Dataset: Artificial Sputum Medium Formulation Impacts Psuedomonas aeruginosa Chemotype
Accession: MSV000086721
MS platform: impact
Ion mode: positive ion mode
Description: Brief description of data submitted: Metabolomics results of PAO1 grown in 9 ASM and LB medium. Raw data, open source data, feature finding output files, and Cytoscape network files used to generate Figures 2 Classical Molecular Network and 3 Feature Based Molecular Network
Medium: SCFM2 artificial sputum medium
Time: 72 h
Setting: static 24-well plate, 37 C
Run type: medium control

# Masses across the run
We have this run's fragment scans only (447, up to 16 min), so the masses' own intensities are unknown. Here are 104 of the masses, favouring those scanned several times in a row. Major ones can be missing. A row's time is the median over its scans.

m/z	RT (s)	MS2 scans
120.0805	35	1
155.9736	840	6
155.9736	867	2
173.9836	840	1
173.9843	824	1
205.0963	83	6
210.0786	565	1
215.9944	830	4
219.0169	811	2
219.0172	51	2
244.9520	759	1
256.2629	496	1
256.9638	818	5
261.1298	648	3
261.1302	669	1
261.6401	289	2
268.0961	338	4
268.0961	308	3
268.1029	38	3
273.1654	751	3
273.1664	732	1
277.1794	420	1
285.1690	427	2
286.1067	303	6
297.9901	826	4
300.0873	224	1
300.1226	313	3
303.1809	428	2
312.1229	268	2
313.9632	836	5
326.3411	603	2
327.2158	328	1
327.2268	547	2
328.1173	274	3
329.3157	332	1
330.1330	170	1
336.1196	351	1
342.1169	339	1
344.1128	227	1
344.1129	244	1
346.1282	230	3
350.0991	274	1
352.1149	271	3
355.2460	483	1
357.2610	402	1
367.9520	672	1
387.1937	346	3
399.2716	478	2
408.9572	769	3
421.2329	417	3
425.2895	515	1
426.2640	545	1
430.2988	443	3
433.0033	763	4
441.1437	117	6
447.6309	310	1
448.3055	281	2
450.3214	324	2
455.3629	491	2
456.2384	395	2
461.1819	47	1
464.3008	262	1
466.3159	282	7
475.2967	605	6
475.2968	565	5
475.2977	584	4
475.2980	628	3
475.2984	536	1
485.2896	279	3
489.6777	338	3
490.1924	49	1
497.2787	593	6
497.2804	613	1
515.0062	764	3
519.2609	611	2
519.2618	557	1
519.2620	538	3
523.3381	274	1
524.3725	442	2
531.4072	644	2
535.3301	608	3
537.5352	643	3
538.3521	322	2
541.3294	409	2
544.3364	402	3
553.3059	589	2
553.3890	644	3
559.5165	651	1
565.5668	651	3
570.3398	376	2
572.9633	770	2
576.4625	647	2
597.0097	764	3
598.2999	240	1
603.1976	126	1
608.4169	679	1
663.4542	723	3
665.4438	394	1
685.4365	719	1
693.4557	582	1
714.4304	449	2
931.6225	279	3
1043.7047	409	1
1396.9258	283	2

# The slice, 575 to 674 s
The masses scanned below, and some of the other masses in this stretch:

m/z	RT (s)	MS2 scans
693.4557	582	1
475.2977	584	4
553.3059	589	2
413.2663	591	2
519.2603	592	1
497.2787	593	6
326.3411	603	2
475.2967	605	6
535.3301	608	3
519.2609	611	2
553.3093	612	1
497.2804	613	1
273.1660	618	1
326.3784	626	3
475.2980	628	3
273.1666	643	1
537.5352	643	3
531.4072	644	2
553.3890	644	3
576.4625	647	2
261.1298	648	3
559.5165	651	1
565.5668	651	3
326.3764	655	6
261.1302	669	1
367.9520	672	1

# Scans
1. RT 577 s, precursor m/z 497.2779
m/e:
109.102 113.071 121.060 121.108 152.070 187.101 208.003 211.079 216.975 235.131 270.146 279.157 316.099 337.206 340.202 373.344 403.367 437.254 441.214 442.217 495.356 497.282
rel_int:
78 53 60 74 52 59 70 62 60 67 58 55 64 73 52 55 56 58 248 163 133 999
Precursor loses C4H8 to 441.214. Tentatively Cc1c(C)c(S(=O)(=O)NC(N)=NCCCC(N)C(=O)OC(C)(C)C)c(C)c2c1OC(C)(C)CC2 (C24H40N4O5S, [M+H]+). This scan alone may not settle the call. (p = 0.51).
Chance of each structure for C24H40N4O5S [M+H]+: Cc1c(C)c(S(=O)(=O)NC(N)=NCCCC(N)C(=O)OC(C)(C)C)c(C)c2c1OC(C)(C)CC2 0.51; none of these 0.49

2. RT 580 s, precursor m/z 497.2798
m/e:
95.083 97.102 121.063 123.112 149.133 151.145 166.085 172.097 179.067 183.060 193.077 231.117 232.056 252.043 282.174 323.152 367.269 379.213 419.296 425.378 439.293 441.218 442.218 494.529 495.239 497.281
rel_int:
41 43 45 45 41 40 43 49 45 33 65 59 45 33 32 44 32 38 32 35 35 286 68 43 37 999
Precursor loses C4H8 to 441.218. Tentatively Cc1c(C)c(S(=O)(=O)NC(N)=NCCCC(N)C(=O)OC(C)(C)C)c(C)c2c1OC(C)(C)CC2 (C24H40N4O5S, [M+H]+). This scan alone may not settle the call. (p = 0.52).
Chance of each structure for C24H40N4O5S [M+H]+: Cc1c(C)c(S(=O)(=O)NC(N)=NCCCC(N)C(=O)OC(C)(C)C)c(C)c2c1OC(C)(C)CC2 0.52; none of these 0.48

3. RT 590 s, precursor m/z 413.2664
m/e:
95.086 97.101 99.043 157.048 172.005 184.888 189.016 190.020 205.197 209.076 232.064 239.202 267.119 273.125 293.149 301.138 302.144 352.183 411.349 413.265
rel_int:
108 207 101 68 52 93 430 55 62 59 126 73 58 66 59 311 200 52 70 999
Tentatively Dioctyl Phthalate, CCCCCCCCOC(=O)c1ccccc1C(=O)OCCCCCCCC or a related isomer (C24H38O4, [M+Na]+). (p = 0.57).
Chance of each structure for C24H38O4 [M+Na]+: Dioctyl Phthalate, CCCCCCCCOC(=O)c1ccccc1C(=O)OCCCCCCCC 0.33; Diisooctyl phthalate, CC(C)CCCCCOC(=O)c1ccccc1C(=O)OCCCCCC(C)C 0.07; none of these 0.60

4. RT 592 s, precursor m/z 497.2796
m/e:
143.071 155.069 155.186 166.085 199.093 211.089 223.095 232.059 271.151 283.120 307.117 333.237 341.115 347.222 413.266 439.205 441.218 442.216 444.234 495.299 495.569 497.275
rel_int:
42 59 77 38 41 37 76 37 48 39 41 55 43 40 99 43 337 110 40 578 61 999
Precursor loses C4H8 to 441.218. Tentative composition C24H41N4O5S+. This scan alone may not settle the call.

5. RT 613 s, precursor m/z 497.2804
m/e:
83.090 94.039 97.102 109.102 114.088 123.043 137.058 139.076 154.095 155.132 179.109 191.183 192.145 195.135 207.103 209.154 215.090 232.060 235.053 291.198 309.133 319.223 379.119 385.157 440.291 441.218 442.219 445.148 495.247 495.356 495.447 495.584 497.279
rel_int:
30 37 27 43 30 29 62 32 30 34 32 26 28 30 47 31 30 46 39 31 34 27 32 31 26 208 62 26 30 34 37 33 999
Precursor loses C4H8 to 441.218. Tentative composition C24H41N4O5S+. This scan alone may not settle the call. (p = 0.65).
Chance of each structure for C24H40N4O5S [M+H]+: Cc1c(C)c(S(=O)(=O)NC(N)=NCCCC(N)C(=O)OC(C)(C)C)c(C)c2c1OC(C)(C)CC2 0.30; Cc1c(C)c(S(=O)(=O)NC(N)=NCCCCNC(=O)OC(C)(C)C)c(C)c2c1OC(C)(C)CC2 0.04; none of these 0.66

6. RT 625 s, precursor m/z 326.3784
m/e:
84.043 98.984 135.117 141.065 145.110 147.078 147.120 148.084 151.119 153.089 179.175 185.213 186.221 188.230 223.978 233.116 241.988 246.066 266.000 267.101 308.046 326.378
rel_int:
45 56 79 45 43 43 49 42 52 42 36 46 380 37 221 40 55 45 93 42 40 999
Tentatively Didecyl-dimethylammonium, CCCCCCCCCC[N+](C)(C)CCCCCCCCCC or a related isomer (C22H48N, [M]+).

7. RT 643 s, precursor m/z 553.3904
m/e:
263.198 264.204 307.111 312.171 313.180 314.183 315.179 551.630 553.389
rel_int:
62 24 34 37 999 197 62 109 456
Tentative composition C30H58NaO5S+. (p = 0.71).
Chance of each structure for C30H58O5S [M+Na]+: Didodecyl 3,3'-sulphinylbispropionate, CCCCCCCCCCCCOC(=O)CC[S+]([O-])CCC(=O)OCCCCCCCCCCCC 0.37; none of these 0.63

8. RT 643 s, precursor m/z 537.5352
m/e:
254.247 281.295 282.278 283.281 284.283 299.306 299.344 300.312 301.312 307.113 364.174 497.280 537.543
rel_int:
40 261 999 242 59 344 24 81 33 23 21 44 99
Tentatively N-[2-(hexadecanoylamino)ethyl]hexadecanamide, CCCCCCCCCCCCCCCC(=O)NCCNC(=O)CCCCCCCCCCCCCCC or a related isomer (C34H68N2O2, [M+H]+). (p = 0.66)

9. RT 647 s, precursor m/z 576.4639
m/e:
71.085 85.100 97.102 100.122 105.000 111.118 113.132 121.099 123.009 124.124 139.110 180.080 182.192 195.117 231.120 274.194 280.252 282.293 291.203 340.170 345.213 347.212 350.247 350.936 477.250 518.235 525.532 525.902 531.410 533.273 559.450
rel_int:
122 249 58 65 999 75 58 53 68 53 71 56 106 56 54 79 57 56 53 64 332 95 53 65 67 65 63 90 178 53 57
Precursor loses C2H7N to 531.410. Fragment formulas: 531.410 C30H59O5S+, 105.000 C3H5O2S+, 85.100 C6H13+, 71.085 C5H11+. Tentative composition C32H66NO5S+. (p = 0.78).
Chance of each structure for C32H62O5S [M+NH4]+: dibutyl 2-(1-octadecoxyethylsulfanyl)butanedioate, CCCCCCCCCCCCCCCCCCOC(C)SC(CC(=O)OCCCC)C(=O)OCCCC 0.16; none of these 0.84

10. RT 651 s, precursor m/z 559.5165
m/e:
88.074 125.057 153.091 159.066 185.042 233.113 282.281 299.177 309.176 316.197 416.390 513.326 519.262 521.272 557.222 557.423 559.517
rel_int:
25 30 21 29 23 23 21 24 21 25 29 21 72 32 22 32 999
Ion formula C34H68N2NaO2+; adduct and structure open. This ion alone may not settle the call.

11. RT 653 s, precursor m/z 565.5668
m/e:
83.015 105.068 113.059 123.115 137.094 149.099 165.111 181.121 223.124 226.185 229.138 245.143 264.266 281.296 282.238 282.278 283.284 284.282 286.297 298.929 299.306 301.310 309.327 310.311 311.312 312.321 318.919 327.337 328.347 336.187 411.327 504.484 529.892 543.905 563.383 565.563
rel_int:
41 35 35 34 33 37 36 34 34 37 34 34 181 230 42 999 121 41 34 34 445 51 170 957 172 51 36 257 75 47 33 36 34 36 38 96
Likely N-[2-(hexadecanoylamino)ethyl]octadecanamide, CCCCCCCCCCCCCCCCCC(=O)NCCNC(=O)CCCCCCCCCCCCCCC or a close isomer (C36H72N2O2, [M+H]+). (p = 0.71)

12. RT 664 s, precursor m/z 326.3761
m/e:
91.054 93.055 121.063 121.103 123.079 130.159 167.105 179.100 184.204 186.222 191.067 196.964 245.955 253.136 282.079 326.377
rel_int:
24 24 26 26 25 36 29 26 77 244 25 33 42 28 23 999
Tentatively Didecyl-dimethylammonium, CCCCCCCCCC[N+](C)(C)CCCCCCCCCC or a related isomer (C22H48N, [M]+). (p = 0.57).
Chance of each structure for C22H48N [M]+: Didecyl-dimethylammonium, CCCCCCCCCC[N+](C)(C)CCCCCCCCCC 0.33; none of these 0.67

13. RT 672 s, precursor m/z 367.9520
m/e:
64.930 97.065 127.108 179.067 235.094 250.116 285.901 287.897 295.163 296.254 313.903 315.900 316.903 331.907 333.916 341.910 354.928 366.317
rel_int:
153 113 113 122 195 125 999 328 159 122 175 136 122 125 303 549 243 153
Reads as inorganic or metal-containing ion. This scan alone may not settle the call. (p = 0.74)

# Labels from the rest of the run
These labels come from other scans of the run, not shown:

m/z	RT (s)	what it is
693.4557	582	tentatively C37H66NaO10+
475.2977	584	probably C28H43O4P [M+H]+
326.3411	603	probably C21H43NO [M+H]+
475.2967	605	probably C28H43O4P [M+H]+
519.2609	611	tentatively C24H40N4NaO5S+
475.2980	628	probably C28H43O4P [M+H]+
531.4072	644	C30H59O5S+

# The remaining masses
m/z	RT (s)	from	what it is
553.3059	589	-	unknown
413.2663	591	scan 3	tentatively Dioctyl Phthalate or an isomer, C24H38O4 [M+Na]+, usually a lab contaminant
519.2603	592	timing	probably [M+Na]+ of the molecule that gives 497.2787 (C24H40N4O5S)
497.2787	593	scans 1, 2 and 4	tentatively Cc1c(C)c(S(=O)(=O)NC(N)=NCCCC(N)C(=O)OC(C)(C)C)c(C)c2c1OC(C)(C)CC2, C24H40N4O5S [M+H]+
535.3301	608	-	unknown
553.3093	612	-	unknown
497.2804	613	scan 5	tentatively C24H41N4O5S+
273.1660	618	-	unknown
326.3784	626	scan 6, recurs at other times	tentatively Didecyl-dimethylammonium or an isomer, C22H48N [M]+, usually a lab contaminant (perhaps background, or a peak's tail)
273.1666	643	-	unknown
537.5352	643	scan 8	tentatively N-[2-(hexadecanoylamino)ethyl]hexadecanamide or an isomer, C34H68N2O2 [M+H]+, usually a lab contaminant
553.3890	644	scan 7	tentatively C30H58NaO5S+
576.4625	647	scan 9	tentatively C32H66NO5S+
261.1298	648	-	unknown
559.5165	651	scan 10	probably C34H68N2NaO2+
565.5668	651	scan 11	likely N-[2-(hexadecanoylamino)ethyl]octadecanamide or an isomer, C36H72N2O2 [M+H]+, usually a lab contaminant
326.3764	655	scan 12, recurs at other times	tentatively Didecyl-dimethylammonium or an isomer, C22H48N [M]+, usually a lab contaminant (perhaps background, or a peak's tail)
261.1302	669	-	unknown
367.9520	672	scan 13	probably an inorganic or metal-containing ion

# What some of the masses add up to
- At 593 s, 2 masses probably come from one molecule, tentatively Cc1c(C)c(S(=O)(=O)NC(N)=NCCCC(N)C(=O)OC(C)(C)C)c(C)c2c1OC(C)(C)CC2 (C24H40N4O5S): 497.2787 [M+H]+ and 519.2603 [M+Na]+.